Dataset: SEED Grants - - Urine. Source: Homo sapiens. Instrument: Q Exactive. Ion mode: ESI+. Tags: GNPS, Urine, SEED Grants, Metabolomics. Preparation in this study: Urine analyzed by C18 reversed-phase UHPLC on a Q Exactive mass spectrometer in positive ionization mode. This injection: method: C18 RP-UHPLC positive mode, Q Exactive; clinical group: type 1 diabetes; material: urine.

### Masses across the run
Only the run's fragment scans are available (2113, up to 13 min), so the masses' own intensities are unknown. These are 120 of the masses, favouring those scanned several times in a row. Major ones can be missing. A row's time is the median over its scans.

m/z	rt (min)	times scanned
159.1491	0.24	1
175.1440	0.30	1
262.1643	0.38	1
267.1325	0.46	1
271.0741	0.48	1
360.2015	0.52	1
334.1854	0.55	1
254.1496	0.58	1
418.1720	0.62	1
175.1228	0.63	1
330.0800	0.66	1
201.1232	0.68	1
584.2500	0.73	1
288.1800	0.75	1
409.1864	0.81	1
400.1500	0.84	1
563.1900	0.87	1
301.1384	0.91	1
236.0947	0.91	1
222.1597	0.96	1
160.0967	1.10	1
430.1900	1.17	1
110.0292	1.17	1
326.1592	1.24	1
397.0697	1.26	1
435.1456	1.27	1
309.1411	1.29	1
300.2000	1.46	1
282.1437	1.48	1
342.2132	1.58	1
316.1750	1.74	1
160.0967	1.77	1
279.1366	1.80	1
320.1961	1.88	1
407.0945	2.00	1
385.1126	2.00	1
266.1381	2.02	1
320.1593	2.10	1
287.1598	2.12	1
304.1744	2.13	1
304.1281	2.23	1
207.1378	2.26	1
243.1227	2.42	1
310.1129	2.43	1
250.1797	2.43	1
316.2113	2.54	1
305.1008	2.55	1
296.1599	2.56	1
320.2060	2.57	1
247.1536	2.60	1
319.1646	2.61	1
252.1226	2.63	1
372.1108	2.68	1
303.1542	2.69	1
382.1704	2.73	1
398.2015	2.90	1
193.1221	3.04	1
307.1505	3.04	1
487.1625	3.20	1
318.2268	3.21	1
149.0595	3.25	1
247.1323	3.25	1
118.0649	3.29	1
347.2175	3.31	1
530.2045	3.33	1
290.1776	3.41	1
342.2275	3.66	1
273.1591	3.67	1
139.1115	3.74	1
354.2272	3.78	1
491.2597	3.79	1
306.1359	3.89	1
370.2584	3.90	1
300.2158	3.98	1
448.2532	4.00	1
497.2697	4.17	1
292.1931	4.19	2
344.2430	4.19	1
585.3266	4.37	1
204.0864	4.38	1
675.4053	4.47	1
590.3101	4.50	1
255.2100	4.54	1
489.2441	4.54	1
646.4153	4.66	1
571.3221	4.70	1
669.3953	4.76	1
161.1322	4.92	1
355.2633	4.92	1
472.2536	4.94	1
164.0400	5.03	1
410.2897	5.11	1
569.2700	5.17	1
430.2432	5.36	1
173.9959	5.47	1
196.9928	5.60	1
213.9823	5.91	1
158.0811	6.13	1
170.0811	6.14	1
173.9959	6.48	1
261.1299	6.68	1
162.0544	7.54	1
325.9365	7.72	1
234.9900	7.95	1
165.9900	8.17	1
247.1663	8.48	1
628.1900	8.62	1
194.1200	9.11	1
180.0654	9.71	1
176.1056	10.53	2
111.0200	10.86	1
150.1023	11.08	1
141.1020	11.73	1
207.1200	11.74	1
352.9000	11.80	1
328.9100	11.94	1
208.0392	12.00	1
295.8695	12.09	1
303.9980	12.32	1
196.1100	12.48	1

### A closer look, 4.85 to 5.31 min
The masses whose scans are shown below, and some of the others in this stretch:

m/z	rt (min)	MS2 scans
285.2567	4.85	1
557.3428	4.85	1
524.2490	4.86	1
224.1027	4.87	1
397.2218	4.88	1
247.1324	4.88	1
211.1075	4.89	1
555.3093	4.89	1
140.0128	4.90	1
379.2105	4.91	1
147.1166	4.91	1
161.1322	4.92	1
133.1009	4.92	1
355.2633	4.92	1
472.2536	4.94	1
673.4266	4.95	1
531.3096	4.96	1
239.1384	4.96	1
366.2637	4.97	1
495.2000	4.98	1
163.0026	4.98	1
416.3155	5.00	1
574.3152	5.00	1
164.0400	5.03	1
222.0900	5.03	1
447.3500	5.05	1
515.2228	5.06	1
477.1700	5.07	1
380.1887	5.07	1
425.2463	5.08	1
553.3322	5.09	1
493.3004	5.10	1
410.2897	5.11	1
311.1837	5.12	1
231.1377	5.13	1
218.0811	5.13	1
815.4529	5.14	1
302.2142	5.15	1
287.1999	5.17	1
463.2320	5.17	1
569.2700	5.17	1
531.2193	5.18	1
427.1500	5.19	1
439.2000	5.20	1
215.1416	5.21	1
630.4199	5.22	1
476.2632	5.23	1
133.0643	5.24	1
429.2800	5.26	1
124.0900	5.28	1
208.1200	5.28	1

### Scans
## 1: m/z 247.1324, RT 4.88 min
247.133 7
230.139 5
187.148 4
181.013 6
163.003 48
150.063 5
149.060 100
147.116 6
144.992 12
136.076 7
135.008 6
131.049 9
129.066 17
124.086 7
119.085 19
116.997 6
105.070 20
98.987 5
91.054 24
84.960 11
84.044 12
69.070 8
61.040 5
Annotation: C15H19O3+; most likely C15H18O3 as [M+H]+. No structure assigned.
Peaks:
- 247.133 = C15H19O3+ (precursor)
- 149.060 = C9H9O2+
- 147.116 = C11H15+
- 131.049 = C9H7O+
- 119.085 = C9H11+
- 105.070 = C8H9+
- 91.054 = C7H7+
- 69.070 = C5H9+
Chance of each structure for C15H18O3 [M+H]+:
- 4-[(2R)-6-methyl-4-oxohept-5-en-2-yl]benzoic acid, CC(C)=CC(=O)CC(C)c1ccc(C(=O)O)cc1 (0.24)
- something else (0.76)

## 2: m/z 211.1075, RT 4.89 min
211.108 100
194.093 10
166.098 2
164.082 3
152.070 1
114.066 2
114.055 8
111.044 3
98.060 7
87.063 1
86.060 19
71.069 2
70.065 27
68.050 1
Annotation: Tentatively Cyclic-Pro-hyp, O=C1C2CC(O)CN2C(=O)C2CCCN12 or a related isomer (C10H14N2O3, [M+H]+). Class: Carboxylic acids and derivatives.
Peaks:
- 211.108 = C10H15N2O3+ (precursor)
- 152.070 = C8H10NO2+
- 114.055 = C5H8NO2+
- 111.044 = C6H7O2+
- 98.060 = C5H8NO+
- 86.060 = C4H8NO+
- 70.065 = C4H8N+
- 68.050 = C4H6N+

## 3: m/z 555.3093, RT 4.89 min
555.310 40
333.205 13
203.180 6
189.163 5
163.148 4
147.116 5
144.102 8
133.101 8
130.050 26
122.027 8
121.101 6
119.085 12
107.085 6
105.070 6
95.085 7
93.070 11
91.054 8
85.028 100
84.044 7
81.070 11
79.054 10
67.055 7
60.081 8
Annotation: Ranked ion formulas (unconfirmed): C28H47N2O7S+, score 0.60. Under C28H47N2O7S+: fragments: 333.205 C20H29O4+, 203.180 C15H23+, 189.163 C14H21+, 163.148 C12H19+, 147.116 C11H15+, 144.102 C7H14NO2+, 133.101 C10H13+, 130.050 C5H8NO3+, 122.027 C3H8NO2S+, 121.101 C9H13+, 119.085 C9H11+, 107.085 C8H11+, 105.070 C8H9+, 95.085 C7H11+, 93.070 C7H9+, 91.054 C7H7+, 85.028 C4H5O2+, 84.044 C4H6NO+, 81.070 C6H9+, 79.054 C6H7+, 67.055 C5H7+, 60.081 C3H10N+. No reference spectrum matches.

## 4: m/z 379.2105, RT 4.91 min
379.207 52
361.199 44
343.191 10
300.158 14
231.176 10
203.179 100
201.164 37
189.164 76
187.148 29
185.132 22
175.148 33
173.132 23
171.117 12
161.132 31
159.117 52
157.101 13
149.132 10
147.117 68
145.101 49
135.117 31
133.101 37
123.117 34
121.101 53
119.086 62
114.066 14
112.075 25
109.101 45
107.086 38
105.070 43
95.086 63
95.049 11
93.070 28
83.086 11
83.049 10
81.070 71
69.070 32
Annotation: Precursor loses H2O to 361.199, C6H8O6 to 203.179. Small ions: 173.132 C13H17+, 171.117 C13H15+, 161.132 C12H17+, 159.117 C12H15+, 157.101 C12H13+, 149.132 C11H17+, 147.117 C11H15+, 145.101 C11H13+, 135.117 C10H15+, 133.101 C10H13+, 123.117 C9H15+, 121.101 C9H13+, 119.086 C9H11+, 114.066 C4H8N3O+, 112.075 C6H10NO+, 109.101 C8H13+, 107.086 C8H11+, 105.070 C8H9+, 95.086 C7H11+, 95.049 C6H7O+, 93.070 C7H9+, 83.086 C6H11+, 83.049 C5H7O+, 81.070 C6H9+, 69.070 C5H9+. Formula: undetermined. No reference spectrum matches.

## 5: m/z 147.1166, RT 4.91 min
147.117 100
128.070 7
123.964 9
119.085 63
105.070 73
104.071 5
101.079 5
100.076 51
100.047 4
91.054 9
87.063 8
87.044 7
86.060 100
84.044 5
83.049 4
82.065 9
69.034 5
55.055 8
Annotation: Ion formula C11H15+; adduct and structure open. Possibly formed in the source.

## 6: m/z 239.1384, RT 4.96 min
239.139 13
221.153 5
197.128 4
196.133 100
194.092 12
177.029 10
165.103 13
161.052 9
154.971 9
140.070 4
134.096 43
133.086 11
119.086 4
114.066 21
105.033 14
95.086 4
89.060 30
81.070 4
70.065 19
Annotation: C12H19N2O3+; most likely C12H18N2O3 as [M+H]+. No structure assigned.
Peaks:
- 239.139 = C12H19N2O3+ (precursor)
- 197.128 = C10H17N2O2+
- 196.133 = C11H18NO2+
- 165.103 = C9H13N2O+
- 140.070 = C7H10NO2+
- 134.096 = C9H12N+
- 119.086 = C9H11+
- 105.033 = C7H5O+
- 95.086 = C7H11+
- 81.070 = C6H9+
- 70.065 = C4H8N+
Chance of each structure for C12H18N2O3 [M+H]+:
- Secobarbital, C=CCC1(C(C)CCC)C(O)=NC(=O)N=C1O (0.17)
- 5-pentyl-5-prop-1-en-2-yl-1,3-diazinane-2,4,6-trione, C=C(C)C1(CCCCC)C(=O)NC(=O)NC1=O (0.04)
- something else (0.79)

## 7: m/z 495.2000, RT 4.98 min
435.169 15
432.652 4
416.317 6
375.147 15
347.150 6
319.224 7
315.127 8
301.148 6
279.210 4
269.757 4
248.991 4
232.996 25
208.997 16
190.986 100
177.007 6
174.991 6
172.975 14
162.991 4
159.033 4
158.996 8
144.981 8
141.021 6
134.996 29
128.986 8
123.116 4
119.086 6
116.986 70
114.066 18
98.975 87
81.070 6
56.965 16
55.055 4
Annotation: Small ions: 119.086 C9H11+, 114.066 C4H8N3O+, 81.070 C6H9+. Formula: undetermined. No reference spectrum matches.

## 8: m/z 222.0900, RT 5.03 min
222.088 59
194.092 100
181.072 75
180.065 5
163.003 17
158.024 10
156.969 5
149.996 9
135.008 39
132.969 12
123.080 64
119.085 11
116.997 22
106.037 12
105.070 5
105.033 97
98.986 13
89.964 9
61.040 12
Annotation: Small ions: 119.085 C9H11+. Formula: undetermined. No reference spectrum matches.

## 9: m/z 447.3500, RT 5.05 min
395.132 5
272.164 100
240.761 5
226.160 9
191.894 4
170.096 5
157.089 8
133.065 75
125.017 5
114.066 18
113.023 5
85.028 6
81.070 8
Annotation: Small ions: 170.096 C12H12N+, 114.066 C4H8N3O+, 85.028 C4H5O2+, 81.070 C6H9+. Formula: undetermined. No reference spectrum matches.

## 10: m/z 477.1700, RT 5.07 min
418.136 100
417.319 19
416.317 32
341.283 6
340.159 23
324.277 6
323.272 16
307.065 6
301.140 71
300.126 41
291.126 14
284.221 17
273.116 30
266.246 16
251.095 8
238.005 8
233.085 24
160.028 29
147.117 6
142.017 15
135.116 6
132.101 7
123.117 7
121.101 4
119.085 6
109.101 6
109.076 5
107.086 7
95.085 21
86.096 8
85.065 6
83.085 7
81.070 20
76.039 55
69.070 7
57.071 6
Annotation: Small ions: 147.117 C11H15+, 135.116 C10H15+, 123.117 C9H15+, 119.085 C9H11+, 109.101 C8H13+, 107.086 C8H11+, 95.085 C7H11+, 86.096 C5H12N+, 85.065 C5H9O+, 83.085 C6H11+, 81.070 C6H9+, 76.039 C2H6NO2+, 69.070 C5H9+. Formula: undetermined. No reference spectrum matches.

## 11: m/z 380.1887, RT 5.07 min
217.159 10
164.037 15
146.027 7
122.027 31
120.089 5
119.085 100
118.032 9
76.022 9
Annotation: C20H30NO4S+; most likely C20H29NO4S as [M+H]+. No structure assigned.
Peaks:
- 217.159 = C15H21O+
- 164.037 = C5H10NO3S+
- 146.027 = C5H8NO2S+
- 122.027 = C3H8NO2S+
- 119.085 = C9H11+
- 118.032 = C4H8NOS+
- 76.022 = C2H6NS+

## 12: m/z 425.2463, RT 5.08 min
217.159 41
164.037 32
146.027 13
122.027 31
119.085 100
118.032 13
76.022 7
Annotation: Ranked ion formulas (unconfirmed): C22H37N2O4S+, score 0.73. The first would be C22H36N2O4S as [M+H]+. Under C22H37N2O4S+: assigned ions: 217.159 C15H21O+, 164.037 C5H10NO3S+, 146.027 C5H8NO2S+, 122.027 C3H8NO2S+, 119.085 C9H11+, 118.032 C4H8NOS+, 76.022 C2H6NS+. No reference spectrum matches.

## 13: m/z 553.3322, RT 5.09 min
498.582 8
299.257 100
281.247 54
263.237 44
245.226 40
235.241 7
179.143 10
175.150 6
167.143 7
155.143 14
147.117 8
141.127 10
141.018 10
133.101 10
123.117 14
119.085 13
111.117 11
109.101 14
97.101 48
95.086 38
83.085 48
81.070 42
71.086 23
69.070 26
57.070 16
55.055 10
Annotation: Small ions: 167.143 C11H19O+, 155.143 C10H19O+, 147.117 C11H15+, 141.127 C9H17O+, 133.101 C10H13+, 123.117 C9H15+, 119.085 C9H11+, 111.117 C8H15+, 109.101 C8H13+, 97.101 C7H13+, 95.086 C7H11+, 83.085 C6H11+, 81.070 C6H9+, 71.086 C5H11+, 69.070 C5H9+, 57.070 C4H9+, 55.055 C4H7+. Ranked ion formulas (unconfirmed): C25H49N2O11+, score 0.30. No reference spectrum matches.

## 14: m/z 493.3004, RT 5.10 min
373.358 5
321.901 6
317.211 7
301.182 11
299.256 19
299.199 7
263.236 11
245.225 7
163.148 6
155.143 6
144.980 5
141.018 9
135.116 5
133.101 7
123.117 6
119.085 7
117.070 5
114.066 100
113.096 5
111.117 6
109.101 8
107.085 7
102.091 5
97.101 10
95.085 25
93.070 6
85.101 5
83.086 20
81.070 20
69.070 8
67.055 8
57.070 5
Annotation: Ion formula C24H45O10+; adduct and structure open. This ion alone may not settle the call.

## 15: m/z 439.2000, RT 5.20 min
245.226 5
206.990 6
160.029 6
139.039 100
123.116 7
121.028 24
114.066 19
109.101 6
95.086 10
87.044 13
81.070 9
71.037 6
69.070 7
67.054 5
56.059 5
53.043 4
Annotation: Small ions: 139.039 C7H7O3+, 123.116 C9H15+, 114.066 C4H8N3O+, 109.101 C8H13+, 95.086 C7H11+, 87.044 C4H7O2+, 81.070 C6H9+, 69.070 C5H9+, 67.054 C5H7+. Ranked ion formulas (unconfirmed): C20H31N4O5S+, score 0.12. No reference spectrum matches.

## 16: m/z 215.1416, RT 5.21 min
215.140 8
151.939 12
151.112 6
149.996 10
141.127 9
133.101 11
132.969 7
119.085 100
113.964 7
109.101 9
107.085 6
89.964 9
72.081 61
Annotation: Small ions: 151.112 C10H15O+, 133.101 C10H13+, 119.085 C9H11+, 109.101 C8H13+, 107.085 C8H11+. Formula: undetermined. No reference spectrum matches.

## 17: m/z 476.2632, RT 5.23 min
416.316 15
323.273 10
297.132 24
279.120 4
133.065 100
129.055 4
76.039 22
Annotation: Ranked ion formulas (unconfirmed): C26H38NO7+, score 0.71. Under C26H38NO7+: fragment formulas: 323.273 C24H35+, 297.132 C15H21O6+, 133.065 C9H9O+, 129.055 C6H9O3+. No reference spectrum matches.

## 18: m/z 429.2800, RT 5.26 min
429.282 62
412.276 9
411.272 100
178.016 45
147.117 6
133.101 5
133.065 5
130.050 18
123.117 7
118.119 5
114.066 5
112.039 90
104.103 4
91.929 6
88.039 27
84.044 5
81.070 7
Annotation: Small ions: 147.117 C11H15+, 130.050 C5H8NO3+, 123.117 C9H15+, 112.039 C5H6NO2+, 88.039 C3H6NO2+, 81.070 C6H9+. Formula: undetermined. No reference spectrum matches.

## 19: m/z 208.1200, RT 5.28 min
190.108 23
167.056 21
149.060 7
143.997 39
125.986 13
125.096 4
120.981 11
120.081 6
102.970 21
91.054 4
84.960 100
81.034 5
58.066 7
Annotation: Small ions: 58.066 C3H8N+. Formula: undetermined. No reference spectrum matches.

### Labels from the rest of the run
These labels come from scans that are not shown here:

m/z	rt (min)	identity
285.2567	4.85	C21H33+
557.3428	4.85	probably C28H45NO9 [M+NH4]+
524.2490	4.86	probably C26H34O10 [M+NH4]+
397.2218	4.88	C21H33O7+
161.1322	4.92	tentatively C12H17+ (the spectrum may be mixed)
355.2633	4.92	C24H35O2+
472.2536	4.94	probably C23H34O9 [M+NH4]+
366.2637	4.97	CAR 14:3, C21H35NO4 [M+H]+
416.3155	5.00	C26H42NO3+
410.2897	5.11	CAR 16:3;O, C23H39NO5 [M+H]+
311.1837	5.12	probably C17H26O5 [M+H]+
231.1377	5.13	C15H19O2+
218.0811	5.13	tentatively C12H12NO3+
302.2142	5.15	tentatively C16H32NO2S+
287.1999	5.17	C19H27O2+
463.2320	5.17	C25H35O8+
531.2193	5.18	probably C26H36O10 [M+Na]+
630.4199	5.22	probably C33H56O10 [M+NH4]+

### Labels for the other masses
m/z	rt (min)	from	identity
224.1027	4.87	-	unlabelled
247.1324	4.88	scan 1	probably C15H18O3 [M+H]+
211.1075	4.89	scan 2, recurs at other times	tentatively Cyclic-Pro-hyp or an isomer, C10H14N2O3 [M+H]+ (perhaps background, or a peak's tail)
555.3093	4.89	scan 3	unlabelled
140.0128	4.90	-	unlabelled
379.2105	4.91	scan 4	unlabelled
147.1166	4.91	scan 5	probably C11H15+
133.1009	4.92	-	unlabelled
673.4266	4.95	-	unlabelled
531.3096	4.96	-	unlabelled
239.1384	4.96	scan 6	probably C12H18N2O3 [M+H]+
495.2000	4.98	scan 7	unlabelled
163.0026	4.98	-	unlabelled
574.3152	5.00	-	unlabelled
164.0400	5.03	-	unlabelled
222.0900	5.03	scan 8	unlabelled
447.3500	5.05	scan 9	unlabelled
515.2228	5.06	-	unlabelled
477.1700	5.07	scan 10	unlabelled
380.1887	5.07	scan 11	probably C20H29NO4S [M+H]+
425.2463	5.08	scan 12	unlabelled
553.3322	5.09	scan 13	unlabelled
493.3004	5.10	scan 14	probably C24H45O10+
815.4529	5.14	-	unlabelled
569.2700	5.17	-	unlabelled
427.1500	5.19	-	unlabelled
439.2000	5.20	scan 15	unlabelled
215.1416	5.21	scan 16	unlabelled
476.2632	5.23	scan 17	unlabelled
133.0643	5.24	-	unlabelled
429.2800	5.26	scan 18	unlabelled
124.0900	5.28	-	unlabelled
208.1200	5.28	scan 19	unlabelled